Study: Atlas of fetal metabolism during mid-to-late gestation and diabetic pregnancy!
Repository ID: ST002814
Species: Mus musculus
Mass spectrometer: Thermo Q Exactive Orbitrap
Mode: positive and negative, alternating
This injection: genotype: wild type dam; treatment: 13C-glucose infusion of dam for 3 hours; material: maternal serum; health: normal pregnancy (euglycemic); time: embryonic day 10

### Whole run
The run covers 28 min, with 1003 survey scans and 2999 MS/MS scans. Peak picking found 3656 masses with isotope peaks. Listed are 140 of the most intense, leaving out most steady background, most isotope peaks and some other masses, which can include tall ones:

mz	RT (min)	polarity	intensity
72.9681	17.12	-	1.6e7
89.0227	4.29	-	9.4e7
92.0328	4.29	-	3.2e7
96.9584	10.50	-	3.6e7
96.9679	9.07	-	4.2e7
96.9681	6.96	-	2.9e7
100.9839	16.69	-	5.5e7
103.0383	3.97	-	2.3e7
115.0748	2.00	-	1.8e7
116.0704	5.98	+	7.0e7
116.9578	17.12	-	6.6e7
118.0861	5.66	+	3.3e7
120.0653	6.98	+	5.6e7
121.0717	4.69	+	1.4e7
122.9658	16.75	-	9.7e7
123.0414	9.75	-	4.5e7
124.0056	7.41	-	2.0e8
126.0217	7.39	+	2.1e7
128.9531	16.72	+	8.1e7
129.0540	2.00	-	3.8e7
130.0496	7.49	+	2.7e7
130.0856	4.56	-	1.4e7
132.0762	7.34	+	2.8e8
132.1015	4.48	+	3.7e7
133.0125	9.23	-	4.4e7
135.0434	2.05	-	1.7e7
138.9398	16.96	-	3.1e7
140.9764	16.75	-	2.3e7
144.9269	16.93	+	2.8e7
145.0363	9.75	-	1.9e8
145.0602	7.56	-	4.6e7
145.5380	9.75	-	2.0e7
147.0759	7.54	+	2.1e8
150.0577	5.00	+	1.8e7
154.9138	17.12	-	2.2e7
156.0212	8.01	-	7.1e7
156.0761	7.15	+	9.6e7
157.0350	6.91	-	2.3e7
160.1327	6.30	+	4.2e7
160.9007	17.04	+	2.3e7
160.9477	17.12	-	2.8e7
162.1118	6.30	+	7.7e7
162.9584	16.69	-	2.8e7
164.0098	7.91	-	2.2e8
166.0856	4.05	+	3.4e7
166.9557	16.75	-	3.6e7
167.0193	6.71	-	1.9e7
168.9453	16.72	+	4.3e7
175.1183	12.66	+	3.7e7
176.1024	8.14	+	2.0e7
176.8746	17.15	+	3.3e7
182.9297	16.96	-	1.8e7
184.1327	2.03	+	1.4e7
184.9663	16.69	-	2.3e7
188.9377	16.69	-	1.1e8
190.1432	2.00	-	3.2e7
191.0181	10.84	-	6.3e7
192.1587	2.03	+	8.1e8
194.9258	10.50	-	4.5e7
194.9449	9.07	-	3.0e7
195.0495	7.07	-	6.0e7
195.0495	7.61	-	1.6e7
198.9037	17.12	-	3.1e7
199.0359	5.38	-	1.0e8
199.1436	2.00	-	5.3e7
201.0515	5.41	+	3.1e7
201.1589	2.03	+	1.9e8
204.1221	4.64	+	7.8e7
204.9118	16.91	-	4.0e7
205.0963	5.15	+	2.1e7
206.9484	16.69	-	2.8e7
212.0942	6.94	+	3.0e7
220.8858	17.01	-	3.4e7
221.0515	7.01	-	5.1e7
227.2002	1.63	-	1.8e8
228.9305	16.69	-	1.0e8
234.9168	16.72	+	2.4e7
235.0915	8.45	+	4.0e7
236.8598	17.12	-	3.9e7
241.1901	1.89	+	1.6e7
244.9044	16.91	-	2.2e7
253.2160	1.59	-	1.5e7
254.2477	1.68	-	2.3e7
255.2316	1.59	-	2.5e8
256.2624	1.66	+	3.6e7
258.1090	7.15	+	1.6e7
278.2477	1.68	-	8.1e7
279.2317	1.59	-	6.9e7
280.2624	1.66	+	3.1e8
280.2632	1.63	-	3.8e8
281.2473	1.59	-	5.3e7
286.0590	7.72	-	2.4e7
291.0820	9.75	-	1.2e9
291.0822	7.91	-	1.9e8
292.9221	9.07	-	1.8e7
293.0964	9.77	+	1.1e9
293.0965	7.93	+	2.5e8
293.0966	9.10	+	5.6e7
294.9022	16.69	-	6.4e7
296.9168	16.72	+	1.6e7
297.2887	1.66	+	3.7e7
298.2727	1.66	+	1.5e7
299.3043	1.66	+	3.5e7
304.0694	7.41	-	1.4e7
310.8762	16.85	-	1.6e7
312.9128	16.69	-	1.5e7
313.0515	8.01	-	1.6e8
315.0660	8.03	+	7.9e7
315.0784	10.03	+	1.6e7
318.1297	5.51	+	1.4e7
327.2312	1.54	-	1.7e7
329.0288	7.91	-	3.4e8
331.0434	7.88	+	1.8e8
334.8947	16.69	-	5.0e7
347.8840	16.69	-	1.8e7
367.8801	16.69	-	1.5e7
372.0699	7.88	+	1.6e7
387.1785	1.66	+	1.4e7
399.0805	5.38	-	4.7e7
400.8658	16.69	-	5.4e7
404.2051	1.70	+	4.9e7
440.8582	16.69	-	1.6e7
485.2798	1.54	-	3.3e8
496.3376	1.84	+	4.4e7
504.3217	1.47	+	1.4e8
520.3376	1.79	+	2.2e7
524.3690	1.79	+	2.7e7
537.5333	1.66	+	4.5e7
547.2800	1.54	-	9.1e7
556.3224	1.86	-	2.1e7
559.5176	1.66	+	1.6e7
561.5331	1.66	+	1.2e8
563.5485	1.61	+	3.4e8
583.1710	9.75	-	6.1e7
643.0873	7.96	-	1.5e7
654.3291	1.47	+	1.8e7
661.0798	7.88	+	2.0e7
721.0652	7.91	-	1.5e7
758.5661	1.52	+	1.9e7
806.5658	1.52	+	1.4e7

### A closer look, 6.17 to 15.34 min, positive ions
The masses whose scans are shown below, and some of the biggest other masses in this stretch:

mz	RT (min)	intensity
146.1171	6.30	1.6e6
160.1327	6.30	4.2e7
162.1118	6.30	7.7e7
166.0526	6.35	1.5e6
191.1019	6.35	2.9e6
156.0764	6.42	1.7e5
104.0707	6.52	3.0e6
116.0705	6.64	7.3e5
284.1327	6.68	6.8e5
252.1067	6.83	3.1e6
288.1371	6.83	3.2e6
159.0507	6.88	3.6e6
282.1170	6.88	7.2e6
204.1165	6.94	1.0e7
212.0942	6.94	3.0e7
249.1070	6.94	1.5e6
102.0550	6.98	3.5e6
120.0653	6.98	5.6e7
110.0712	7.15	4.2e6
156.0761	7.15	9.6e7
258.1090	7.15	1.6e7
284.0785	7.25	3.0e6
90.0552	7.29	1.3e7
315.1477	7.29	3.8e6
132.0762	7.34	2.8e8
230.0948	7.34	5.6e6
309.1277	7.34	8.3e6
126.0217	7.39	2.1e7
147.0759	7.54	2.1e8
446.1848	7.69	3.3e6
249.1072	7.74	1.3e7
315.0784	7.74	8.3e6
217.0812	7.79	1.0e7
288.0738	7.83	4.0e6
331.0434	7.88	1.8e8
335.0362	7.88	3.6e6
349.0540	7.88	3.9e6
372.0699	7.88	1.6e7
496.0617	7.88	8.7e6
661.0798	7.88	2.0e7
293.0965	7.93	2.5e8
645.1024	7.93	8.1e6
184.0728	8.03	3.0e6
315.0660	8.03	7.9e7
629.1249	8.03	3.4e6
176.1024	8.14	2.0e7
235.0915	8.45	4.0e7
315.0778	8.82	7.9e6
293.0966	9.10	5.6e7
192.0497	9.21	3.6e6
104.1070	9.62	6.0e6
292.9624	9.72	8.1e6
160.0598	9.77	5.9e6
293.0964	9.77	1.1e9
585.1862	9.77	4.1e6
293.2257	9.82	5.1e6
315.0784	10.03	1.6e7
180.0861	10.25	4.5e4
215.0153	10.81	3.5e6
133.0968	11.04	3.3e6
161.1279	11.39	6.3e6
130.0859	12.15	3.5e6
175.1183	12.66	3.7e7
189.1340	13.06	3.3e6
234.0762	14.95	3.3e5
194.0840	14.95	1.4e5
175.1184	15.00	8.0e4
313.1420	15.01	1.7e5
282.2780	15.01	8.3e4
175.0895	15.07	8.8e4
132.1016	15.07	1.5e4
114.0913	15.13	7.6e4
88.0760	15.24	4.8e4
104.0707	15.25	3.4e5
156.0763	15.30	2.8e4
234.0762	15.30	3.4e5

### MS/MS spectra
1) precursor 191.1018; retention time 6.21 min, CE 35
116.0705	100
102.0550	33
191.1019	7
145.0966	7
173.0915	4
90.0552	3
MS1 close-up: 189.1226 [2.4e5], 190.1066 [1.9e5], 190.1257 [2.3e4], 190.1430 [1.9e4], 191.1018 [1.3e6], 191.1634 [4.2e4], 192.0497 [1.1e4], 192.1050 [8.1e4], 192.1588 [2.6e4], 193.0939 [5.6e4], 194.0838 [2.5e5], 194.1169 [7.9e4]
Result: Ion C7H15N2O4+, likely [M+H]+ of C7H14N2O4; structure open. Class: Carboxylic acids and derivatives.
Peak assignments: 102.0550 C4H8NO2+ loss of C3H7NO2; 116.0705 C5H10NO2+ loss of C2H5NO2; 145.0966 C6H13N2O2+ loss of CH2O2; 173.0915 C7H13N2O3+ loss of H2O; 191.1019 precursor
Chance of each structure for C7H14N2O4 [M+H]+: 2-[2-[carboxymethyl(methyl)amino]ethylamino]acetic acid, CN(CCNCC(=O)O)CC(=O)O (in silico), p=0.11; CC(NCCNCC(=O)O)C(=O)O (in silico), p=0.06; none of these, p=0.83

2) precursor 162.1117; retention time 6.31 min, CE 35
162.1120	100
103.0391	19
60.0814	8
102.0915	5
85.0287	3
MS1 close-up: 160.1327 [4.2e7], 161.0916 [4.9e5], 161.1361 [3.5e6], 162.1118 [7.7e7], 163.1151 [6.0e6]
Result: Composition C7H16NO3+; not identified further.
Peak assignments: 60.0814 C3H10N+; 85.0287 C4H5O2+; 102.0915 C5H12NO+ loss of C2H4O2; 103.0391 C4H7O3+ loss of C3H9N; 162.1120 precursor

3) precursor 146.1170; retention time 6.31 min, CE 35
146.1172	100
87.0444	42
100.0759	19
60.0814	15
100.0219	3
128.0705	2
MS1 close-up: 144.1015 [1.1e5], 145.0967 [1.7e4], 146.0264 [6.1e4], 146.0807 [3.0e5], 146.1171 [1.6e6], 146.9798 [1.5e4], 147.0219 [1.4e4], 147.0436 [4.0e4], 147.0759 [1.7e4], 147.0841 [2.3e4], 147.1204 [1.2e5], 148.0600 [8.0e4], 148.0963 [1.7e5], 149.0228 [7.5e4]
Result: Composition C7H16NO2+; not identified further.
Peak assignments: 60.0814 C3H10N+ loss of C4H6O2; 87.0444 C4H7O2+ loss of C3H9N; 100.0759 C5H10NO+ loss of C2H6O; 146.1172 precursor
Chance of each structure for C7H16NO2 [M]+: Acetylcholine, CC(=O)OCC[N+](C)(C)C, p=0.42; Deoxycarnitine, C[N+](C)(C)CCCC(=O)O, p=0.13; none of these, p=0.45

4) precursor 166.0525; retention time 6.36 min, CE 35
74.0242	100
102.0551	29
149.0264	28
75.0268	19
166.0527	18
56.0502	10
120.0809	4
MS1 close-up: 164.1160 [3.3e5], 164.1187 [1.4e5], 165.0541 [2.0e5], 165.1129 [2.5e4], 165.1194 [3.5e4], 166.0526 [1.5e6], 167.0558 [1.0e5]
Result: C5H11NO3S, seen as [M+H]+. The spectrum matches Methionine sulfoxide, S(C)(=O)CCC(N)C(=O)O (MSI level 2).
Peak assignments: 56.0502 C3H6N+; 74.0242 C2H4NO2+ loss of C3H8OS; 102.0551 C4H8NO2+ (piece *CCC(N)C(=O)O); 149.0264 C5H9O3S+ loss of NH3; 166.0527 precursor

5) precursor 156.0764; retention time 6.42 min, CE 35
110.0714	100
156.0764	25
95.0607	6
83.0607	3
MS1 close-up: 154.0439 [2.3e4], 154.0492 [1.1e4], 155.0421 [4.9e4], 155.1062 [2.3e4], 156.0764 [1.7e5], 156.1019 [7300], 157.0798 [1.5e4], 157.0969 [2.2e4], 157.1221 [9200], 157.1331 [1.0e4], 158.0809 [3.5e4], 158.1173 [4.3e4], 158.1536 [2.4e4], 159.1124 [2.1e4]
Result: [M+H]+ of C6H9N3O2: histidine, NC(Cc1c[nH]cn1)C(=O)O.
Peak assignments: 95.0607 C5H7N2+ loss of CH3NO2; 110.0714 C5H8N3+ histidine immonium; 156.0764 precursor
Chance of each structure for C6H9N3O2 [M+H]+: histidine, NC(Cc1c[nH]cn1)C(=O)O, p=0.95; none of these, p=0.05

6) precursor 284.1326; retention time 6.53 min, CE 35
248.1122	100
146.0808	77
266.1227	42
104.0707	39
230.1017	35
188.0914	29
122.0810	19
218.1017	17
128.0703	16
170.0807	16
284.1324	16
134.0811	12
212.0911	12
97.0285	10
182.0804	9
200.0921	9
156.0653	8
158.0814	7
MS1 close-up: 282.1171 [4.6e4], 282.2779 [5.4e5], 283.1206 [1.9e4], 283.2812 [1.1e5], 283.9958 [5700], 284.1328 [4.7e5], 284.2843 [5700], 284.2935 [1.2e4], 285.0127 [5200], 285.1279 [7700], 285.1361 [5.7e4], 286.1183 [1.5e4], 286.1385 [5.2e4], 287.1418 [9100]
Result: [M+H]+ of C10H21NO8; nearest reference O=CC(NCC(O)C(O)CO)C(O)C(O)C(O)CO, or a close isomer.
Peak assignments: 97.0285 C5H5O2+; 104.0707 C4H10NO2+; 122.0810 C4H12NO3+; 128.0703 C6H10NO2+; 134.0811 C5H12NO3+; 146.0808 C6H12NO3+; 156.0653 C7H10NO3+; 158.0814 C7H12NO3+; 170.0807 C8H12NO3+; 182.0804 C9H12NO3+; 188.0914 C8H14NO4+; 200.0921 C9H14NO4+; 212.0911 C10H14NO4+; 218.1017 C9H16NO5+; 230.1017 C10H16NO5+ loss of 3 H2O; 248.1122 C10H18NO6+ loss of 2 H2O; 266.1227 C10H20NO7+ loss of H2O; 284.1324 precursor

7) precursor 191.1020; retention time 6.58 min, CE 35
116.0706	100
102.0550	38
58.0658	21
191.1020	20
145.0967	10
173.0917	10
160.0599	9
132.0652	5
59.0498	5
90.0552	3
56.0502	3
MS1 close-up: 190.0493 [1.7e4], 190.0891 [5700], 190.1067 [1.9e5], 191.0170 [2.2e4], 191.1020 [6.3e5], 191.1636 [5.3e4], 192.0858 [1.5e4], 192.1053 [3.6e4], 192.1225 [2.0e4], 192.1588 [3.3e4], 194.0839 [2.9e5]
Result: Ion C7H15N2O4+, likely [M+H]+ of C7H14N2O4; structure open. Class: Carboxylic acids and derivatives.
Peak assignments: 58.0658 C3H8N+; 59.0498 C3H7O+; 102.0550 C4H8NO2+ loss of C3H7NO2; 116.0706 C5H10NO2+ loss of C2H5NO2; 132.0652 C5H10NO3+ loss of C2H5NO; 145.0967 C6H13N2O2+ loss of CH2O2; 160.0599 C6H10NO4+ loss of CH5N; 173.0917 C7H13N2O3+ loss of H2O; 191.1020 precursor
Chance of each structure for C7H14N2O4 [M+H]+: 2-[2-[carboxymethyl(methyl)amino]ethylamino]acetic acid, CN(CCNCC(=O)O)CC(=O)O (in silico), p=0.11; CC(NCCNCC(=O)O)C(=O)O (in silico), p=0.06; none of these, p=0.83

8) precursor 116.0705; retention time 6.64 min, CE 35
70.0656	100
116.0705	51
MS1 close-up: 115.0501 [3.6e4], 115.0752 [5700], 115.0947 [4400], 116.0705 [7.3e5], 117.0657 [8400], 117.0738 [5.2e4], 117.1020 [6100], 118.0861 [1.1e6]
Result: Composition C5H10NO2+; not identified further. Class: Carboxylic acids and derivatives.
Peak assignments: 70.0656 C4H8N+ loss of CH2O2; 116.0705 precursor
Chance of each structure for C5H9NO2 [M+H]+: Proline, O=C(O)C1CCCN1, p=0.16; none of these, p=0.84

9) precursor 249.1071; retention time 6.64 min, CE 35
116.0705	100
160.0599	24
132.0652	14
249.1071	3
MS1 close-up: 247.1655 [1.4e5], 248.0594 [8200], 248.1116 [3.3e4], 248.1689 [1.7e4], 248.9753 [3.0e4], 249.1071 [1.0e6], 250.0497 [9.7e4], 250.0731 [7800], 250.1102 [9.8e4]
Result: Ion C9H17N2O6+, likely [M+H]+ of C9H16N2O6; structure open. Class: Carboxylic acids and derivatives.
Peak assignments: 116.0705 C5H10NO2+; 132.0652 C5H10NO3+; 160.0599 C6H10NO4+ loss of C3H7NO2; 249.1071 precursor
Chance of each structure for C9H16N2O6 [M+H]+: 2-[2-[bis(carboxymethyl)amino]ethyl-methylamino]acetic acid, CN(CCN(CC(=O)O)CC(=O)O)CC(=O)O, p=0.49; CC(NCCN(CC(=O)O)CC(=O)O)C(=O)O (in silico), p=0.06; none of these, p=0.45

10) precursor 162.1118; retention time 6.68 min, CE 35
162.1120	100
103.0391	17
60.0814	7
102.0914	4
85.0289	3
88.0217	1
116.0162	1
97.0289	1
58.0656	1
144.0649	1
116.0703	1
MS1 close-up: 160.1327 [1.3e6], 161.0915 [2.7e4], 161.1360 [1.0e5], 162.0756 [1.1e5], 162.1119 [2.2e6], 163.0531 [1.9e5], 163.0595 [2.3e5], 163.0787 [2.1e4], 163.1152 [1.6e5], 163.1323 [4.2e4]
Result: Composition C7H16NO3+; not identified further.
Peak assignments: 60.0814 C3H10N+; 85.0289 C4H5O2+; 102.0914 C5H12NO+ loss of C2H4O2; 103.0391 C4H7O3+ loss of C3H9N; 162.1120 precursor

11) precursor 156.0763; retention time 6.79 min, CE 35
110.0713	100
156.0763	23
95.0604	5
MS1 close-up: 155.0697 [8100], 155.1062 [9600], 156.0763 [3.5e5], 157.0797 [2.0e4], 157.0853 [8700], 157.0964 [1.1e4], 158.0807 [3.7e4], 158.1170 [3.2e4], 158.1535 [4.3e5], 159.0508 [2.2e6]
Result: [M+H]+ of C6H9N3O2: histidine, NC(Cc1c[nH]cn1)C(=O)O.
Peak assignments: 95.0604 C5H7N2+ loss of CH3NO2; 110.0713 C5H8N3+ histidine immonium; 156.0763 precursor
Chance of each structure for C6H9N3O2 [M+H]+: histidine, NC(Cc1c[nH]cn1)C(=O)O, p=0.91; none of these, p=0.09

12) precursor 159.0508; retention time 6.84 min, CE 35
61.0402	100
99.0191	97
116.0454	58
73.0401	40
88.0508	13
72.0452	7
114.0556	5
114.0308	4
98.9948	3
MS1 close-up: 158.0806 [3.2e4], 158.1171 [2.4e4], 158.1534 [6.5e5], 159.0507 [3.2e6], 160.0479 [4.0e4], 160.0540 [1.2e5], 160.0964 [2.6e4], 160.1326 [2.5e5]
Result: Level 2: Allantoin | C4H6N4O3 | [M+H]+ | NC(=O)NC1NC(=O)NC1=O Ambiguous: allantonin (NC(=O)Nc1[nH]c(=O)[nH]c1O) fits too. Compound class: Organoheterocyclic compounds > Azoles.
Peak assignments: 72.0452 C3H6NO+ loss of CHN3O2; 73.0401 C2H5N2O+ loss of C2H2N2O2; 99.0191 C3H3N2O2+ loss of CH4N2O; 116.0454 C3H6N3O2+ loss of HNCO

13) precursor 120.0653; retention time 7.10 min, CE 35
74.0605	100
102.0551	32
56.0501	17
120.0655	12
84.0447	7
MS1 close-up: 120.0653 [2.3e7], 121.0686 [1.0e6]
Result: Ion C4H10NO3+, likely [M+H]+ of C4H9NO3; structure open. Class: Carboxylic acids and derivatives.
Peak assignments: 56.0501 C3H6N+ loss of CH2O2 + H2O; 74.0605 C3H8NO+ loss of CH2O2; 84.0447 C4H6NO+ loss of 2 H2O; 102.0551 C4H8NO2+ loss of H2O; 120.0655 precursor
Chance of each structure for C4H9NO3 [M+H]+: threonine, CC(O)C(N)C(=O)O, p=0.16; none of these, p=0.84

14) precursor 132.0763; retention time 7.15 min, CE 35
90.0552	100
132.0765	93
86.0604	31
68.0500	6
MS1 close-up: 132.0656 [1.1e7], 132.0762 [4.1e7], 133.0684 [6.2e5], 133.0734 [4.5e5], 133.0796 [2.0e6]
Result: [M+H]+, C4H9N3O2, C(=O)(O)CN(C)C(=N)N, Creatine [level 2]. Belongs to Carboxylic acids and derivatives.
Peak assignments: 90.0552 C3H8NO2+ loss of CH2N2; 132.0765 precursor

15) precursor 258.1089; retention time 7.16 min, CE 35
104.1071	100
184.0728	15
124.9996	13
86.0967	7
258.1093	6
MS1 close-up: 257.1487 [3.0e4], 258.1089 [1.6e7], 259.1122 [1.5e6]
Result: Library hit: Glycero-3-phosphocholine; C8H20NO6P; [M+H]+; C[N+](C)(C)CCOP(=O)([O-])OCC(O)CO.
Peak assignments: 86.0967 C5H12N+; 104.1071 C5H14NO+; 124.9996 C2H6O4P+; 184.0728 C5H15NO4P+ loss of C3H6O2; 258.1093 precursor

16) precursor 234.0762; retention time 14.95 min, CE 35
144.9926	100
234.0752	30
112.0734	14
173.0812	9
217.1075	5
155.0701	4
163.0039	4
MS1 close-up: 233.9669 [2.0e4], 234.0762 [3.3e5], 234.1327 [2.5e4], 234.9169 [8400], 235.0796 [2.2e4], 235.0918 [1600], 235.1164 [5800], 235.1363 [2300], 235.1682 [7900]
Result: Tentatively C[N+](C)(CCO)CCCS(=O)(=O)[O-] (C7H17NO4S, [M+Na]+). Class: Organic sulfonic acids and derivatives.
Peak assignments: 112.0734 C4H11NNaO+; 144.9926 C3H6NaO3S+ loss of C4H11NO; 163.0039 C3H8NaO4S+ loss of C4H9N; 234.0752 precursor
Chance of each structure for C7H17NO4S [M+Na]+: C[N+](C)(CCO)CCCS(=O)(=O)[O-], p=0.59; none of these, p=0.41

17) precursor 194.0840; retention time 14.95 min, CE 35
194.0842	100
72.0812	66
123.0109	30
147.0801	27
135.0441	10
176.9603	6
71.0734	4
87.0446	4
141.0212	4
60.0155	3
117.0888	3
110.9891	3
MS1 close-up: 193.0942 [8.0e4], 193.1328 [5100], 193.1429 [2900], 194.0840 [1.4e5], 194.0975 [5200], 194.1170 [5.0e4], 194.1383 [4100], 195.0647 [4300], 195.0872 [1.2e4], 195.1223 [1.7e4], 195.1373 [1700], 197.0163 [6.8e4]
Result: Tentative composition C7H16NO3S+.
Peak assignments: 72.0812 C4H10N+; 87.0446 C4H7O2+; 123.0109 C3H7O3S+ loss of C4H9N; 194.0842 precursor

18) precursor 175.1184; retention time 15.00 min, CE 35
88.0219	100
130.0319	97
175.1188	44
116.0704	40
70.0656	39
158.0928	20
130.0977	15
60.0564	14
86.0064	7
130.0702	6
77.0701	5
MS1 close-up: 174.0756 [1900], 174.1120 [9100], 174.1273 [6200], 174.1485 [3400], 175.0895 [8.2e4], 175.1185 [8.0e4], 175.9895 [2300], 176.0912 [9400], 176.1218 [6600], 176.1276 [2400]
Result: [M+H]+ of C6H14N4O2, probably Arginine, NC(N)=NCCCC(N)C(=O)O. Much of the strong signal is not assigned to this ion. The spectrum may be mixed.

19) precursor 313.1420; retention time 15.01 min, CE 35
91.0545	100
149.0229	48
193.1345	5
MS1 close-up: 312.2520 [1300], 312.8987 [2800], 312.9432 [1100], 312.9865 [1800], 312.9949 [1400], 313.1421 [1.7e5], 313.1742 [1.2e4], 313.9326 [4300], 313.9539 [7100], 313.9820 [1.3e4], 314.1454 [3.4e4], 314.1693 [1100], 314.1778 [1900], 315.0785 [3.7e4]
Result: Likely Benzyl butyl phthalate, CCCCOC(=O)c1ccccc1C(=O)OCc1ccccc1 or a close isomer (C19H20O4, [M+H]+). Class: Benzene and substituted derivatives.
Peak assignments: 91.0545 C7H7+; 149.0229 C8H5O3+

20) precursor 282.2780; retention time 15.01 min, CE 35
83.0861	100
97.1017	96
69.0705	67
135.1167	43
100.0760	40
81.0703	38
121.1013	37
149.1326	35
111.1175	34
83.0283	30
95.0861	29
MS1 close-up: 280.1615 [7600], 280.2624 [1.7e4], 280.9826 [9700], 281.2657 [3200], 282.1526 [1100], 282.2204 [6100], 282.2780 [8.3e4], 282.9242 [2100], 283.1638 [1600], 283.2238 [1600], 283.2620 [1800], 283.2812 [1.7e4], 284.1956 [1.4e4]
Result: Ion C18H36NO+, likely [M+H]+ of C18H35NO; structure open. Class: Fatty Acyls.
Peak assignments: 69.0705 C5H9+; 81.0703 C6H9+; 83.0861 C6H11+; 95.0861 C7H11+; 97.1017 C7H13+; 100.0760 C5H10NO+; 111.1175 C8H15+; 121.1013 C9H13+; 135.1167 C10H15+; 149.1326 C11H17+

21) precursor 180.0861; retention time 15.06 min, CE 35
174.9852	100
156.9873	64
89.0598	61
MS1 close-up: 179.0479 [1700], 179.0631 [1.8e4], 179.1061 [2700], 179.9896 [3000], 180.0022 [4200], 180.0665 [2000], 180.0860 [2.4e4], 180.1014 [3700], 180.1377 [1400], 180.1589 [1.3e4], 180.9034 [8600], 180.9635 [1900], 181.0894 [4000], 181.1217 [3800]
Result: Tentative composition C6H14NO5+. A better scan would help confirm this. Much of the strong signal is not assigned to this ion. The spectrum may be mixed.

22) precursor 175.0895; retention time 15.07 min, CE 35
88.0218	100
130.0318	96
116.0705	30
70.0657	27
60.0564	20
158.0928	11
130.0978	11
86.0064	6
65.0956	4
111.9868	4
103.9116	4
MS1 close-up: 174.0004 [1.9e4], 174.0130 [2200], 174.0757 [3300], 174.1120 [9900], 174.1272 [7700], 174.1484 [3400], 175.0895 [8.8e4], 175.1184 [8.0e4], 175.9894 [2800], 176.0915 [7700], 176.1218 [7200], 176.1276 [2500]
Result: Tentative composition C7H15N2OS+. The spectrum may be mixed.
Peak assignments: 70.0657 C4H8N+; 86.0064 C3H4NS+ loss of C4H11NO; 88.0218 C3H6NS+ loss of C4H9NO; 130.0318 C5H8NOS+ loss of C2H7N
Chance of each structure for C7H14N2OS [M+H]+: N,N-dimethylmorpholine-4-carbothioamide, CN(C)C(=S)N1CCOCC1, p=0.22; none of these, p=0.78

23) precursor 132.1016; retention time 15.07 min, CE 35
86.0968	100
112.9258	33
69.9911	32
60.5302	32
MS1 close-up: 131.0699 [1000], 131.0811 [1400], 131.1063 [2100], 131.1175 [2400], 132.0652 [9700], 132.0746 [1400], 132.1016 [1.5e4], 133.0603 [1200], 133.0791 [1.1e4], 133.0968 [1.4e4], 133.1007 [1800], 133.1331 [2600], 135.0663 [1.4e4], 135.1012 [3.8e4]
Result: Ion C6H14NO2+, likely [M+H]+ of C6H13NO2; structure open. Class: Carboxylic acids and derivatives.
Peak assignments: 86.0968 C5H12N+ loss of CH2O2
Chance of each structure for C6H13NO2 [M+H]+: Isoleucine, CCC(C)C(N)C(=O)O, p=0.27; Leucine, CC(C)CC(N)C(=O)O, p=0.06; none of these, p=0.67

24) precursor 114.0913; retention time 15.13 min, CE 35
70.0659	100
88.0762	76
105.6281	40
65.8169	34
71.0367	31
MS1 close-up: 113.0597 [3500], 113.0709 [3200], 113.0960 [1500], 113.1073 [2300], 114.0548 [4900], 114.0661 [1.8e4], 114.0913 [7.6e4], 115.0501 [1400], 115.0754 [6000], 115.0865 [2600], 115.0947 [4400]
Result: Ion C6H12NO+, likely [M+H]+ of C6H11NO; structure open.
Peak assignments: 70.0659 C4H8N+ loss of C2H4O; 88.0762 C4H10NO+ loss of C2H2
Chance of each structure for C6H13NO2 [M+H-H2O]+: 4-(2-Hydroxyethyl)morpholine, OCCN1CCOCC1, p=0.18; none of these, p=0.82

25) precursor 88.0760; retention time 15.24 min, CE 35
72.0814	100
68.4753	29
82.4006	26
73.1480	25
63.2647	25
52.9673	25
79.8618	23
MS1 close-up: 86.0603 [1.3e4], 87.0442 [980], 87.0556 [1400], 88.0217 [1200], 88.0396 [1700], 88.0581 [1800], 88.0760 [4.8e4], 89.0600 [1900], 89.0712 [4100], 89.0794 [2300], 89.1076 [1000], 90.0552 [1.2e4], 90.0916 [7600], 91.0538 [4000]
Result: Composition C4H10NO+; not identified further. Much of the strong signal is not assigned to this ion.

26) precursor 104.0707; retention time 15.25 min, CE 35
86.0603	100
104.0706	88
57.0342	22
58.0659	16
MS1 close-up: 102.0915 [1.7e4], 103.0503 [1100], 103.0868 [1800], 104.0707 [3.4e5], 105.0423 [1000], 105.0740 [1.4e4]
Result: Tentatively 3-aminoisobutanoic acid, CC(CN)C(=O)O (C4H9NO2, [M+H]+).
Peak assignments: 57.0342 C3H5O+ loss of CH5NO; 58.0659 C3H8N+ loss of CH2O2; 86.0603 C4H8NO+ loss of H2O; 104.0706 precursor
Chance of each structure for C4H9NO2 [M+H]+: 3-aminoisobutanoic acid, CC(CN)C(=O)O, p=0.62; none of these, p=0.38

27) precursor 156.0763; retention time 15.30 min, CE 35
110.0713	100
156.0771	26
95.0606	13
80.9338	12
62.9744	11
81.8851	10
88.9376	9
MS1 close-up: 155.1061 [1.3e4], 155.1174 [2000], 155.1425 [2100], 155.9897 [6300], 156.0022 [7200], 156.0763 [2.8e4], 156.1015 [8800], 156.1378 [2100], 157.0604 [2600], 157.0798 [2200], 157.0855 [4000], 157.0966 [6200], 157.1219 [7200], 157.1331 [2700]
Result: Ion C6H10N3O2+, likely [M+H]+ of C6H9N3O2; structure open.
Peak assignments: 95.0606 C5H7N2+ loss of CH3NO2; 110.0713 C5H8N3+ loss of CH2O2; 156.0771 precursor
Chance of each structure for C6H9N3O2 [M+H]+: histidine, NC(Cc1c[nH]cn1)C(=O)O, p=0.48; 2-amino-1,3-diazabicyclo[3.2.0]hept-2-ene-7-carboxylic acid, NC1=NCC2CC(C(=O)O)N12, p=0.05; Cc1ncc(N)n1CC(=O)O (in silico), p=0.04; none of these, p=0.43

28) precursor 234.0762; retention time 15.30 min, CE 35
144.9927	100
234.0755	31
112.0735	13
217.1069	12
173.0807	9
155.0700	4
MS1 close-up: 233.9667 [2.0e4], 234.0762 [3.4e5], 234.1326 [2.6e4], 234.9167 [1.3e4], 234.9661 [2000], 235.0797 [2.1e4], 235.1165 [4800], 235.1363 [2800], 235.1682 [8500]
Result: Tentatively C[N+](C)(CCO)CCCS(=O)(=O)[O-] (C7H17NO4S, [M+Na]+). Class: Organic sulfonic acids and derivatives.
Peak assignments: 112.0735 C4H11NNaO+; 144.9927 C3H6NaO3S+ loss of C4H11NO; 234.0755 precursor
Chance of each structure for C7H17NO4S [M+Na]+: C[N+](C)(CCO)CCCS(=O)(=O)[O-], p=0.59; none of these, p=0.41

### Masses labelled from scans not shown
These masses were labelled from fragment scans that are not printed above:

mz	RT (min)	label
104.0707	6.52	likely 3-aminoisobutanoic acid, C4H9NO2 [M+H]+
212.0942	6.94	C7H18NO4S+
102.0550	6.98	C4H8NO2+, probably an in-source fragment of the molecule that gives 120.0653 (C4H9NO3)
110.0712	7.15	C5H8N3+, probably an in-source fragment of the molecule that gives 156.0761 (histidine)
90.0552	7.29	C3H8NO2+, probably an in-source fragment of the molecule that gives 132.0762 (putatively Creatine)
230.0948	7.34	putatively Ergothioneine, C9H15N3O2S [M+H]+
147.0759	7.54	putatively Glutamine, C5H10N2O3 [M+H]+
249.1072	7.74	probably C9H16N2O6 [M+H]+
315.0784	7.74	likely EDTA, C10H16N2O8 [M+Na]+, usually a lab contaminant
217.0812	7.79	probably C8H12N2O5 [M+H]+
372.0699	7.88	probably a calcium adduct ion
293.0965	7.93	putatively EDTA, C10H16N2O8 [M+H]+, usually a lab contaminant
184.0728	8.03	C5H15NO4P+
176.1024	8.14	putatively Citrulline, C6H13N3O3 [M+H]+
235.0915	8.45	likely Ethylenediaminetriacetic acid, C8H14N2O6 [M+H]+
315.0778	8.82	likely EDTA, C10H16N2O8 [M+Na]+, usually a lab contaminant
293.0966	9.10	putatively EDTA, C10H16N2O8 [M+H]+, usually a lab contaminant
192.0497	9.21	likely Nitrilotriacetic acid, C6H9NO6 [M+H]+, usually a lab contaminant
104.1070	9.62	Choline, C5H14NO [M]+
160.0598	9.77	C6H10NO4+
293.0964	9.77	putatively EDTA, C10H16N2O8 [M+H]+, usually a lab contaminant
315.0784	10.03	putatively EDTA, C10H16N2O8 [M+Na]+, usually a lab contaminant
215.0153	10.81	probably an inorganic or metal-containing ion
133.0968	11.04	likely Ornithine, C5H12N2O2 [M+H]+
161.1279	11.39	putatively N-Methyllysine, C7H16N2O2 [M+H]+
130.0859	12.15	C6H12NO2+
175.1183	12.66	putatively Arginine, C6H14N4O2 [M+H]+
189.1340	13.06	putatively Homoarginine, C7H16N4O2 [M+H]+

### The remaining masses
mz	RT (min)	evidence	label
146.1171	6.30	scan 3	C7H16NO2+
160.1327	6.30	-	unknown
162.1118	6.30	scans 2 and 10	C7H16NO3+
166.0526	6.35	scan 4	putatively Methionine sulfoxide, C5H11NO3S [M+H]+
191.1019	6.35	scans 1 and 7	probably C7H14N2O4 [M+H]+
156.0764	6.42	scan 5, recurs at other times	histidine, C6H9N3O2 [M+H]+ (perhaps background, or a peak's tail)
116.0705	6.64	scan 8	C5H10NO2+
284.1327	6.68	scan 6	tentatively O=CC(NCC(O)C(O)CO)C(O)C(O)C(O)CO or an isomer, C10H21NO8 [M+H]+
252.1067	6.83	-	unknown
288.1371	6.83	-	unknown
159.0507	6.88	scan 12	putatively Allantoin or an isomer, C4H6N4O3 [M+H]+
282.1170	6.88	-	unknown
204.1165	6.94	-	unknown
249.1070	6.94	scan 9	probably C9H16N2O6 [M+H]+
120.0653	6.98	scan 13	probably C4H9NO3 [M+H]+
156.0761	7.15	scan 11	histidine, C6H9N3O2 [M+H]+
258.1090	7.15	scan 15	putatively Glycero-3-phosphocholine, C8H20NO6P [M+H]+
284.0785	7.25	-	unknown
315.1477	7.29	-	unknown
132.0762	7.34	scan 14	putatively Creatine, C4H9N3O2 [M+H]+
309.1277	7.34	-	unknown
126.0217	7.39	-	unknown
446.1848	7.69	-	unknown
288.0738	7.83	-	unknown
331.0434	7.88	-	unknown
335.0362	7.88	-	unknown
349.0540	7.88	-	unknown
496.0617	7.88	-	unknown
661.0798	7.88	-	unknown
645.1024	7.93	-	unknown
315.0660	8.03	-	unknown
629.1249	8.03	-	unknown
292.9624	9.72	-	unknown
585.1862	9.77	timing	probably [2M+H]+ of the molecule that gives 293.0964 (putatively EDTA), usually a lab contaminant
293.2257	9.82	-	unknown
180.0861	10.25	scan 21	tentatively C6H14NO5+ (the spectrum may be mixed)
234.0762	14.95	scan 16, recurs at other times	tentatively C[N+](C)(CCO)CCCS(=O)(=O)[O-], C7H17NO4S [M+Na]+, usually a lab contaminant (perhaps background, or a peak's tail)
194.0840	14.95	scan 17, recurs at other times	tentatively C7H16NO3S+ (perhaps background, or a peak's tail)
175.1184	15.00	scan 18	likely Arginine, C6H14N4O2 [M+H]+ (the spectrum may be mixed)
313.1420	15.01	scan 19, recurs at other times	likely Benzyl butyl phthalate or an isomer, C19H20O4 [M+H]+, usually a lab contaminant (perhaps background, or a peak's tail)
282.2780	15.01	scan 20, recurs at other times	probably C18H35NO [M+H]+ (perhaps background, or a peak's tail)
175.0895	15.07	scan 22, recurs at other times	tentatively C7H15N2OS+ (the spectrum may be mixed) (perhaps background, or a peak's tail)
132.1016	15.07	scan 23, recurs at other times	probably C6H13NO2 [M+H]+ (perhaps background, or a peak's tail)
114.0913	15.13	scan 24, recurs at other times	probably C6H11NO [M+H]+ (perhaps background, or a peak's tail)
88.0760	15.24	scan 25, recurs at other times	probably C4H10NO+ (the spectrum may be mixed) (perhaps background, or a peak's tail)
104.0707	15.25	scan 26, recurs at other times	tentatively 3-aminoisobutanoic acid, C4H9NO2 [M+H]+ (perhaps background, or a peak's tail)
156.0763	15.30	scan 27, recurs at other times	probably C6H9N3O2 [M+H]+ (perhaps background, or a peak's tail)
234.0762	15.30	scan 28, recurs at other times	tentatively C[N+](C)(CCO)CCCS(=O)(=O)[O-], C7H17NO4S [M+Na]+, usually a lab contaminant (perhaps background, or a peak's tail)

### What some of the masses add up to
- At 6.98 min, 2 masses probably come from one molecule, C4H9NO3: 120.0653 [M+H]+ and 102.0550 fragment.
- At 7.15 min, 2 masses probably come from one molecule, histidine (C6H9N3O2): 156.0761 [M+H]+ and 110.0712 fragment.
- At 7.34 min, 2 masses probably come from one molecule, putatively Creatine (C4H9N3O2): 132.0762 [M+H]+ and 90.0552 fragment.
- At 9.77 min, 2 masses probably come from one molecule, putatively EDTA (C10H16N2O8), usually a lab contaminant: 293.0964 [M+H]+ and 585.1862 [2M+H]+.